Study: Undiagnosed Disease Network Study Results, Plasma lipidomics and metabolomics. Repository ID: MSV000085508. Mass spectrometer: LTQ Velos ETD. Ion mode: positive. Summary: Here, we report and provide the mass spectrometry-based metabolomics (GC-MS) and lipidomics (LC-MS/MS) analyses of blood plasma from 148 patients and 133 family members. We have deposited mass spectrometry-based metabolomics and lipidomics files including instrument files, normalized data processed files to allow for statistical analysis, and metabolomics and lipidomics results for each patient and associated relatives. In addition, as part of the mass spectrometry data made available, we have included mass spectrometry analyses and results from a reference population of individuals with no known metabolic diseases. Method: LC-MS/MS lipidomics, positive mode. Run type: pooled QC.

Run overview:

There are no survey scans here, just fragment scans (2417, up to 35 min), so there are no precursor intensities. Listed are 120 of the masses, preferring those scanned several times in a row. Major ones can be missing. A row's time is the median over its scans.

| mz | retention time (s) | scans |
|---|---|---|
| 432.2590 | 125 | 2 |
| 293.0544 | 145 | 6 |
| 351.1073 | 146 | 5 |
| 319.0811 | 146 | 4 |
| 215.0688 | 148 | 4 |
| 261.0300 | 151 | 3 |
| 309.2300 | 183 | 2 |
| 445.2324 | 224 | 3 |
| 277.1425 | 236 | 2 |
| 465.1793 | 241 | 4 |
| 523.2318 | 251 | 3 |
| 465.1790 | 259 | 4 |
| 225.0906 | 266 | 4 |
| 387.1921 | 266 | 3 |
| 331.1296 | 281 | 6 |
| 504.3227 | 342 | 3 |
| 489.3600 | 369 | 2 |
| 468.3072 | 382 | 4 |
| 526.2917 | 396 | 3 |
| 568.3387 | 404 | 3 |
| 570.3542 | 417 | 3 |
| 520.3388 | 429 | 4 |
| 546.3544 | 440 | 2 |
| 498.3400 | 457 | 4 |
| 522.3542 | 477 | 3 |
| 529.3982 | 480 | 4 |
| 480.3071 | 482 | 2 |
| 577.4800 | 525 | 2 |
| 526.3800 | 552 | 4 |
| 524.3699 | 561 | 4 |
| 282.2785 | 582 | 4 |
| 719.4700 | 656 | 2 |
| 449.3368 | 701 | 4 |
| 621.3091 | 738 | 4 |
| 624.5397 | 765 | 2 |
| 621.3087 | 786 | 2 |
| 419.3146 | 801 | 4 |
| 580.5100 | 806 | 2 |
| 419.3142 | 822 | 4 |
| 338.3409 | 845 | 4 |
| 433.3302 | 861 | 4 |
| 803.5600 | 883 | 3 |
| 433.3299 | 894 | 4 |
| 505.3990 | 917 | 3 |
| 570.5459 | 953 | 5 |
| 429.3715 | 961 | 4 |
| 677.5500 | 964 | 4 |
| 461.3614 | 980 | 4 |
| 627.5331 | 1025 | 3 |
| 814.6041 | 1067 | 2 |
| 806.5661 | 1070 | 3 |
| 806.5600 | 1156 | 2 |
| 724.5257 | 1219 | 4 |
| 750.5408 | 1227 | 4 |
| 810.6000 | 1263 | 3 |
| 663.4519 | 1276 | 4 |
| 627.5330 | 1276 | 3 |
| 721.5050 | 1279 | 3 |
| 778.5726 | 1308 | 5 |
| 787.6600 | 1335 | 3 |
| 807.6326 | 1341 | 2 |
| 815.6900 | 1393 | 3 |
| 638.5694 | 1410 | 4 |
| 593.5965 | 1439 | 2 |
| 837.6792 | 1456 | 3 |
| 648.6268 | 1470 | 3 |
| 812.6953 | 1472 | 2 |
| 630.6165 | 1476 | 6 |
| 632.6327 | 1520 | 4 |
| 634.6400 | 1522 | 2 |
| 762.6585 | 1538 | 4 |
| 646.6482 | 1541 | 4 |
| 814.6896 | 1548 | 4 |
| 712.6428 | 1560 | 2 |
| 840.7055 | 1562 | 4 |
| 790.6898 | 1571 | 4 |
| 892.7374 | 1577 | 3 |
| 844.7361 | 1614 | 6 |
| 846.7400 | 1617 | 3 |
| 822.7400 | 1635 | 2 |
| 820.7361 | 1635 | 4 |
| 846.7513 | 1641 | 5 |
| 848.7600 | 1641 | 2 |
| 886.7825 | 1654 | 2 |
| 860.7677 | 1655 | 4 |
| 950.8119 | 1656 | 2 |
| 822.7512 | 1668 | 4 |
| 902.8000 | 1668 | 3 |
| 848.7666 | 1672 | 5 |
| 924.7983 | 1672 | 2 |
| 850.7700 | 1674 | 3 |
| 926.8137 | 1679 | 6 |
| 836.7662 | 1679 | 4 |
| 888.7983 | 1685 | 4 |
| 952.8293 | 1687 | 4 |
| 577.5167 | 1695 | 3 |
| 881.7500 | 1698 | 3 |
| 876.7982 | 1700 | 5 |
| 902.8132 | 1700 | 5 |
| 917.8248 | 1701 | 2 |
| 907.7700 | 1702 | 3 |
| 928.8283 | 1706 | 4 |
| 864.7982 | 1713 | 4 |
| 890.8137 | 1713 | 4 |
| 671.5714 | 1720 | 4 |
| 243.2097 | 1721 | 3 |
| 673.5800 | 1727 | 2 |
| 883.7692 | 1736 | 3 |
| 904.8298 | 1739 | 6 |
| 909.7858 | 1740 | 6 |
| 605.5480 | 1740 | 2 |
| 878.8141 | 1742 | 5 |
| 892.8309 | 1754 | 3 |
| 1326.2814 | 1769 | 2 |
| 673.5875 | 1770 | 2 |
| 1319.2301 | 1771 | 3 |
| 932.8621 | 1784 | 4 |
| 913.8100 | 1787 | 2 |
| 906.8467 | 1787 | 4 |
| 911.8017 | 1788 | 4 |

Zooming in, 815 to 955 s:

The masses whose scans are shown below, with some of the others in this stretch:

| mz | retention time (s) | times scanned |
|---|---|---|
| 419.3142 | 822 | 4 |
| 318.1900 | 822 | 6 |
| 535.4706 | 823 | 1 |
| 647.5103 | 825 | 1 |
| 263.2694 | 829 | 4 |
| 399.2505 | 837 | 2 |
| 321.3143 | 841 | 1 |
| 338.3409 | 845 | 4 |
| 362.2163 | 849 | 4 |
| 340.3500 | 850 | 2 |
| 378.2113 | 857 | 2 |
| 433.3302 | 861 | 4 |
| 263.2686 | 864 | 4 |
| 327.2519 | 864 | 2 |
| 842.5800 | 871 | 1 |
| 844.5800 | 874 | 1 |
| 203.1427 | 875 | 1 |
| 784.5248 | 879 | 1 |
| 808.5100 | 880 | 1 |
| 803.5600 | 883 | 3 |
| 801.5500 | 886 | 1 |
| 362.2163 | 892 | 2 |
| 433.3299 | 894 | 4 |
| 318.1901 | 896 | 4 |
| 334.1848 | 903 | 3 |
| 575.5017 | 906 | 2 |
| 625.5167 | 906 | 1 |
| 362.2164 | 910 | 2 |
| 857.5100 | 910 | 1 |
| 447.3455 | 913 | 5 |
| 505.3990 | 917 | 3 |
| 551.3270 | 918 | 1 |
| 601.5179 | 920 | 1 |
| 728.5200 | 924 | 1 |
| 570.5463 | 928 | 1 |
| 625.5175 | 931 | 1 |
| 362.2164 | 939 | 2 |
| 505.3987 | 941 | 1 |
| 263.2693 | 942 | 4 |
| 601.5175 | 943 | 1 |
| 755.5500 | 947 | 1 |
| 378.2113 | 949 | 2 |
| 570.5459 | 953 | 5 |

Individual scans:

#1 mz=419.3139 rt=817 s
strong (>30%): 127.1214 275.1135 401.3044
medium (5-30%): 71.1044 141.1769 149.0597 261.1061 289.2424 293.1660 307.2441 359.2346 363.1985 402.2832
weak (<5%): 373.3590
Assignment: Composition C26H43O4+; not identified further. This scan alone may not settle the call. Much of the strong signal is not assigned to this ion.

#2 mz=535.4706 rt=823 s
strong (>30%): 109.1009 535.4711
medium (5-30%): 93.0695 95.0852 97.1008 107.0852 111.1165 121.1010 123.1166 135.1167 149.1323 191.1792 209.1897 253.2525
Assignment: Fragments: 209.1897 C14H25O+, 135.1167 C10H15+, 121.1010 C9H13+, 109.1009 C8H13+, 97.1008 C7H13+, 95.0852 C7H11+. Composition C34H63O4+; not identified further. Likely class: Glycerolipids.

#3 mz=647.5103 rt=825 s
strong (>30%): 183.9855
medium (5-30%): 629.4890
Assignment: Best ion formula, uncertain: C35H72N2O6P+. This scan alone may not settle the call. Much of the strong signal is not assigned to this ion.

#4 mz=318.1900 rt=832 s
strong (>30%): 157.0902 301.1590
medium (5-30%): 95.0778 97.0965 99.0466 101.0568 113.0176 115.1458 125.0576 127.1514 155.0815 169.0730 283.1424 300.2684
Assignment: Composition C15H28NO6+; not identified further. This scan alone may not settle the call.

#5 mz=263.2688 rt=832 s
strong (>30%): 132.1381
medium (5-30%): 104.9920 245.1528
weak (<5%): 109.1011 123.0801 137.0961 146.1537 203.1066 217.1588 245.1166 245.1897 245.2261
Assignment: Best ion formula, uncertain: C14H35N2O2+.

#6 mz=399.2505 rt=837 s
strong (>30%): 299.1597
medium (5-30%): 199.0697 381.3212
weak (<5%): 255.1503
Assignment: Composition C18H40O7P+; not identified further. This scan alone may not settle the call.

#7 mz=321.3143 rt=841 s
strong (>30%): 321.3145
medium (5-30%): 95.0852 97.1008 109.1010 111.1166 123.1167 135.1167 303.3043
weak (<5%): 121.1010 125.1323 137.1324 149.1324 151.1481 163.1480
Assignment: Peaks explained: 303.3043 C22H39+, 123.1167 C9H15+, 111.1166 C8H15+, 109.1010 C8H13+, 97.1008 C7H13+, 95.0852 C7H11+. Level 3: related to the [M+H-H2O]+ ion of Lactobacillic acid, CCCCCCC1CC1CCCCCCCCCC(=O)O, with +C3H6 (+42.0470 Da). Ion formula C22H41O+.

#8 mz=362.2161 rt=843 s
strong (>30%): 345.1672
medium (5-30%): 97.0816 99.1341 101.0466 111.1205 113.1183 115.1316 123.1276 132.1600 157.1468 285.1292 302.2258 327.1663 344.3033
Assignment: Composition C17H32NO7+; not identified further. This scan alone may not settle the call.

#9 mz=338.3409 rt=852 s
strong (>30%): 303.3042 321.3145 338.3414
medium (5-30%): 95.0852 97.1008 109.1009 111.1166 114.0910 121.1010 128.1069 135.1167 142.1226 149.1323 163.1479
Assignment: The precursor loses H3N (ammonia) to 321.3145. Lipid FA 22:1 amide (C22H43NO, [M+H]+), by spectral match. Double-bond position and branching are not determined. Compound class: fatty acid amide.

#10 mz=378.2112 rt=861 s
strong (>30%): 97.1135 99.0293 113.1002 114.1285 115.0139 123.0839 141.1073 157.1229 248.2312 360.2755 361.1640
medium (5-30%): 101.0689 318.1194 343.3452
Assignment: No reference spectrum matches. No formula scored well.

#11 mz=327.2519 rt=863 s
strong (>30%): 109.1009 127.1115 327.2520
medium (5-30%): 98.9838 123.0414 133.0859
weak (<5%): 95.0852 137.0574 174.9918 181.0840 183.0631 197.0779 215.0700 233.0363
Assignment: Composition C19H35O4+; not identified further. May be an in-source fragment.

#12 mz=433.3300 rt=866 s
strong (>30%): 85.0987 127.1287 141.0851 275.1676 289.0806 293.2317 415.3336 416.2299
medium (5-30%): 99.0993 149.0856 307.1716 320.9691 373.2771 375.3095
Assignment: Best ion formula, uncertain: C27H45O4+. This scan alone may not settle the call. Much of the strong signal is not assigned to this ion.

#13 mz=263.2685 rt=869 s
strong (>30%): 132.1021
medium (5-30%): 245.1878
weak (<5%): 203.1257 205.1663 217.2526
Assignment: Best ion formula, uncertain: C14H35N2O2+. This scan alone may not settle the call.

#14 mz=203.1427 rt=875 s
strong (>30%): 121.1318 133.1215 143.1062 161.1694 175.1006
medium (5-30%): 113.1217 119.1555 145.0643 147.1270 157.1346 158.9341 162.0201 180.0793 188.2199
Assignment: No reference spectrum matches. No formula scored well.

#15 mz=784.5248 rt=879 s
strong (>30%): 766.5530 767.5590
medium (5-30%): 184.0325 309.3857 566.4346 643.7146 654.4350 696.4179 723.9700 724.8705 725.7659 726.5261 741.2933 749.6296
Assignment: Best ion formula, uncertain: C46H75NO7P+. This scan alone may not settle the call. Much of the strong signal is not assigned to this ion.

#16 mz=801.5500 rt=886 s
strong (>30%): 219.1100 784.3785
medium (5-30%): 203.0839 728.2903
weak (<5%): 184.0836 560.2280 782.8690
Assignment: Tentatively Irganox 3114, CC(C)(C)c1cc(Cn2c(=O)n(Cc3cc(C(C)(C)C)c(O)c(C(C)(C)C)c3)c(=O)n(Cc3cc(C(C)(C)C)c(O)c(C(C)(C)C)c3)c2=O)cc(C(C)(C)C)c1O or a related isomer (C48H69N3O6, [M+NH4]+). This scan alone may not settle the call.
Possible structures for C48H69N3O6 [M+NH4]+ (probability):
Irganox 3114, CC(C)(C)c1cc(Cn2c(=O)n(Cc3cc(C(C)(C)C)c(O)c(C(C)(C)C)c3)c(=O)n(Cc3cc(C(C)(C)C)c(O)c(C(C)(C)C)c3)c2=O)cc(C(C)(C)C)c1O 0.31
not listed 0.69

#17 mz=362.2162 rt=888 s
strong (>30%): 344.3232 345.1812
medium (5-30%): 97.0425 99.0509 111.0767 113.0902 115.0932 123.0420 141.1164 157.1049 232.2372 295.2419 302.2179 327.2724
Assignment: Composition C17H32NO7+; not identified further. This scan alone may not settle the call.

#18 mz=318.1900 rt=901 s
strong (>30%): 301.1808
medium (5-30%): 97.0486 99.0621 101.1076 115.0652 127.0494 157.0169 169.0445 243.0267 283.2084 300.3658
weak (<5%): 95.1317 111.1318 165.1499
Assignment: Composition C15H28NO6+; not identified further. This scan alone may not settle the call. Much of the strong signal is not assigned to this ion.

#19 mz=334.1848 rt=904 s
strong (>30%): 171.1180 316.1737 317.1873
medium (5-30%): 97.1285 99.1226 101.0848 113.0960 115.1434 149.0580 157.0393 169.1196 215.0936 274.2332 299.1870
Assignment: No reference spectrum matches. No formula scored well. Mass differences fit H2O to 316.1737. Low-mass fragments fit 113.0960 C7H13O+.

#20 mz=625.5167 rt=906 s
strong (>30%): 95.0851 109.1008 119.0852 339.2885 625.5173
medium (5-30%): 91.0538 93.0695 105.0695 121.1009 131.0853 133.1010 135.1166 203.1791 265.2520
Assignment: Assigned ions: 339.2885 C21H39O3+, 119.0852 C9H11+, 109.1008 C8H13+, 95.0851 C7H11+. Likely formula C41H70O5 ([M+H-H2O]+, ion C41H69O4+). Likely class: Glycerolipids.

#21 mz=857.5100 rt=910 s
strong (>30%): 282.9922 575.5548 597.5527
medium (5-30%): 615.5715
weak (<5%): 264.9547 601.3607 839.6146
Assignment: Composition C43H79NaO13P+; not identified further. Likely class: Glycerophospholipids. This scan alone may not settle the call.

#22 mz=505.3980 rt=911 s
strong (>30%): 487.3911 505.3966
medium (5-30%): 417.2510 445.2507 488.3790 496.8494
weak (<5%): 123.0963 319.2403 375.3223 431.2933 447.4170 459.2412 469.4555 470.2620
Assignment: Best ion formula, uncertain: C30H53N2O4+.

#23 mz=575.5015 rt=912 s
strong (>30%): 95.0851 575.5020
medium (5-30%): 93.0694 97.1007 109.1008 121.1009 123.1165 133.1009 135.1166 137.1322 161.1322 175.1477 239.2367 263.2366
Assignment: Fragment formulas: 109.1008 C8H13+, 95.0851 C7H11+. Composition C37H67O4+; not identified further. Likely class: Glycerolipids.

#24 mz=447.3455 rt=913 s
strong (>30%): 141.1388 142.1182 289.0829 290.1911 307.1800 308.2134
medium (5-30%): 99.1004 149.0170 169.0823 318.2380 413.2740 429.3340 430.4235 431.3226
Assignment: Best ion formula, uncertain: C28H47O4+. This scan alone may not settle the call. Much of the strong signal is not assigned to this ion.

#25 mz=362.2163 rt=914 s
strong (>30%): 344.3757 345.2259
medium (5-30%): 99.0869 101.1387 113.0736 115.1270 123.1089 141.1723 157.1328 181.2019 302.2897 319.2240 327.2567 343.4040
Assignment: Composition C17H32NO7+; not identified further. This scan alone may not settle the call.

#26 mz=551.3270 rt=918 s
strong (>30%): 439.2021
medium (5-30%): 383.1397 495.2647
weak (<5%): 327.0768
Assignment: Assigned ions: 439.2021 C26H32O4P+, 383.1397 C22H24O4P+. [M+H]+ of C34H47O4P; best candidate, uncertain: bis(2,4-ditert-butylphenyl) phenyl phosphate, CC(C)(C)c1ccc(OP(=O)(Oc2ccccc2)Oc2ccc(C(C)(C)C)cc2C(C)(C)C)c(C(C)(C)C)c1. Likely class: Organic phosphoric acids and derivatives.
Possible structures for C34H47O4P [M+H]+ (probability):
bis(2,4-ditert-butylphenyl) phenyl phosphate, CC(C)(C)c1ccc(OP(=O)(Oc2ccccc2)Oc2ccc(C(C)(C)C)cc2C(C)(C)C)c(C(C)(C)C)c1 0.55
not listed 0.45

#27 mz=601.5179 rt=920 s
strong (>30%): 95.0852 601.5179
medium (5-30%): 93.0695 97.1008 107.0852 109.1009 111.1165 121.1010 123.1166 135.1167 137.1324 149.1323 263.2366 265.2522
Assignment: Fragments: 265.2522 C18H33O+, 135.1167 C10H15+, 123.1166 C9H15+, 121.1010 C9H13+, 109.1009 C8H13+, 95.0852 C7H11+. Likely formula C39H70O5 ([M+H-H2O]+, ion C39H69O4+).

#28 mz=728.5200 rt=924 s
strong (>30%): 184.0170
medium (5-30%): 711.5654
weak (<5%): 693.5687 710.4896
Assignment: Best ion formula, uncertain: C40H75NO8P+. This scan alone may not settle the call.

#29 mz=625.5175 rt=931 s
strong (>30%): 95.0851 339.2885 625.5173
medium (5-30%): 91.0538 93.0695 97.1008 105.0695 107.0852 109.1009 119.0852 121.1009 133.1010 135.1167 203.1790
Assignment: Fragment formulas: 339.2885 C21H39O3+, 95.0851 C7H11+. Likely formula C41H70O5 ([M+H-H2O]+, ion C41H69O4+). Likely class: Glycerolipids.

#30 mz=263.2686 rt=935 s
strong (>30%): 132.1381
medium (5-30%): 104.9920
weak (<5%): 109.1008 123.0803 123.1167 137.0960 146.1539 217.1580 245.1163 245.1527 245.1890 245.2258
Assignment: Best ion formula, uncertain: C14H35N2O2+.

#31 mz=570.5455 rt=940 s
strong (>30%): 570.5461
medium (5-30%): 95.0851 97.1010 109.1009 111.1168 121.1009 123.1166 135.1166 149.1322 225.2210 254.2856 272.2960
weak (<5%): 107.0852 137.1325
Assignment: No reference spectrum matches. No formula scored well. Low-mass fragments fit 135.1166 C10H15+, 123.1166 C9H15+, 121.1009 C9H13+, 109.1009 C8H13+, 95.0851 C7H11+.

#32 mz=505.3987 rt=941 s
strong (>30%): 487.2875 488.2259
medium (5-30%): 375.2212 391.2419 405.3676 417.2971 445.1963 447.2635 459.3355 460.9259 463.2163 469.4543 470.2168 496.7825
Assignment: Best ion formula, uncertain: C30H53N2O4+. This scan alone may not settle the call.

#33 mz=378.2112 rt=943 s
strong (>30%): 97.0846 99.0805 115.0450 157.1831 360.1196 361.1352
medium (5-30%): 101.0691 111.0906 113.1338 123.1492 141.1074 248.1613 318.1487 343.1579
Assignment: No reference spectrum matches. No formula scored well. Low-mass fragments fit 99.0805 C6H11O+.

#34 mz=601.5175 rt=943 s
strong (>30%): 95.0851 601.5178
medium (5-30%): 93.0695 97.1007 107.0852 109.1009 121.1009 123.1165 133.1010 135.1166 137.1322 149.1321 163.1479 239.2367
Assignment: Fragments: 163.1479 C12H19+, 121.1009 C9H13+, 109.1009 C8H13+, 107.0852 C8H11+, 95.0851 C7H11+, 93.0695 C7H9+. Likely formula C39H70O5 ([M+H-H2O]+, ion C39H69O4+). Likely class: Glycerolipids.

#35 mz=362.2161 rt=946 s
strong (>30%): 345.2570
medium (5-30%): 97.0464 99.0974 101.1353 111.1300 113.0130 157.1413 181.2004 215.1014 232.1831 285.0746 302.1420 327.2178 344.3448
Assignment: Composition C17H32NO7+; not identified further. This scan alone may not settle the call.

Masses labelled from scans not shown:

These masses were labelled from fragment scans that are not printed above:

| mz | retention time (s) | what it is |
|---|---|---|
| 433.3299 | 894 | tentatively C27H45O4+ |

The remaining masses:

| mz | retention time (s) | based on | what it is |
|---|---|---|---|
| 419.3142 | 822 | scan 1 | probably C26H43O4+ (the spectrum may be mixed) |
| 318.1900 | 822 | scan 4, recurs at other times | probably C15H28NO6+ (perhaps background, or a peak's tail) |
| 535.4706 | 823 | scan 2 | C34H63O4+ |
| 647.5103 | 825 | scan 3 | tentatively C35H72N2O6P+ (the spectrum may be mixed) |
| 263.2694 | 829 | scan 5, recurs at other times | tentatively C14H35N2O2+ (perhaps background, or a peak's tail) |
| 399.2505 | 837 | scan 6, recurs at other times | probably C18H40O7P+ (perhaps background, or a peak's tail) |
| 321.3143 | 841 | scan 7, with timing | probably [M+H-NH3]+ of the molecule that gives 338.3409 (putatively FA 22:1 amide), usually a lab contaminant |
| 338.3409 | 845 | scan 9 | putatively FA 22:1 amide, C22H43NO [M+H]+, usually a lab contaminant |
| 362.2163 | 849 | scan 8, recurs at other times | probably C17H32NO7+ (perhaps background, or a peak's tail) |
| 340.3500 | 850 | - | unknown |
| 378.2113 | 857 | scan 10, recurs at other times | unknown (perhaps background, or a peak's tail) |
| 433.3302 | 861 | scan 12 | tentatively C27H45O4+ (the spectrum may be mixed) |
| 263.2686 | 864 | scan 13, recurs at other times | tentatively C14H35N2O2+ (perhaps background, or a peak's tail) |
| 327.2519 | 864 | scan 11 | probably C19H35O4+ |
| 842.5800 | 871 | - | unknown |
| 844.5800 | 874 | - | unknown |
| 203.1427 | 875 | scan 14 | unknown |
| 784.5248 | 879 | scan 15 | tentatively C46H75NO7P+ (the spectrum may be mixed) |
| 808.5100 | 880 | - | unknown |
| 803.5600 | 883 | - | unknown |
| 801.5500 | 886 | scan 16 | tentatively Irganox 3114 or an isomer, C48H69N3O6 [M+NH4]+, usually a lab contaminant |
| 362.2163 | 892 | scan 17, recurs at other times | probably C17H32NO7+ (perhaps background, or a peak's tail) |
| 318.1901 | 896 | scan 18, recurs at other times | probably C15H28NO6+ (the spectrum may be mixed) (perhaps background, or a peak's tail) |
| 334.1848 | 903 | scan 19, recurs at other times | unknown (perhaps background, or a peak's tail) |
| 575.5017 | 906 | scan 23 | C37H67O4+ |
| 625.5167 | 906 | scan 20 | probably C41H70O5 [M+H-H2O]+ |
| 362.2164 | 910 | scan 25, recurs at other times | probably C17H32NO7+ (perhaps background, or a peak's tail) |
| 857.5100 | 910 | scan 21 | probably C43H79NaO13P+ |
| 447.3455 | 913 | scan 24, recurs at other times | tentatively C28H47O4+ (the spectrum may be mixed) (perhaps background, or a peak's tail) |
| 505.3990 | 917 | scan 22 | tentatively C30H53N2O4+ |
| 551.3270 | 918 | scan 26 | tentatively bis(2,4-ditert-butylphenyl) phenyl phosphate, C34H47O4P [M+H]+, usually a lab contaminant |
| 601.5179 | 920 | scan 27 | probably C39H70O5 [M+H-H2O]+ |
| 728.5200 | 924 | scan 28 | tentatively C40H75NO8P+ |
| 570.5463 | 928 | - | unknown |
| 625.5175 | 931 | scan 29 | probably C41H70O5 [M+H-H2O]+ |
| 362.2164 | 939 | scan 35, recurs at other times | probably C17H32NO7+ (perhaps background, or a peak's tail) |
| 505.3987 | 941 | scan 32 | tentatively C30H53N2O4+ |
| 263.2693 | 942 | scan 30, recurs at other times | tentatively C14H35N2O2+ (perhaps background, or a peak's tail) |
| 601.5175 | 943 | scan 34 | probably C39H70O5 [M+H-H2O]+ |
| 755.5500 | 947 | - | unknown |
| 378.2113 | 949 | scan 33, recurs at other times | unknown (perhaps background, or a peak's tail) |
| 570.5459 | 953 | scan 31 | unknown |

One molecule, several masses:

- At 845 s, 2 masses probably come from one molecule, putatively FA 22:1 amide (C22H43NO), usually a lab contaminant: 338.3409 [M+H]+ and 321.3143 [M+H-NH3]+.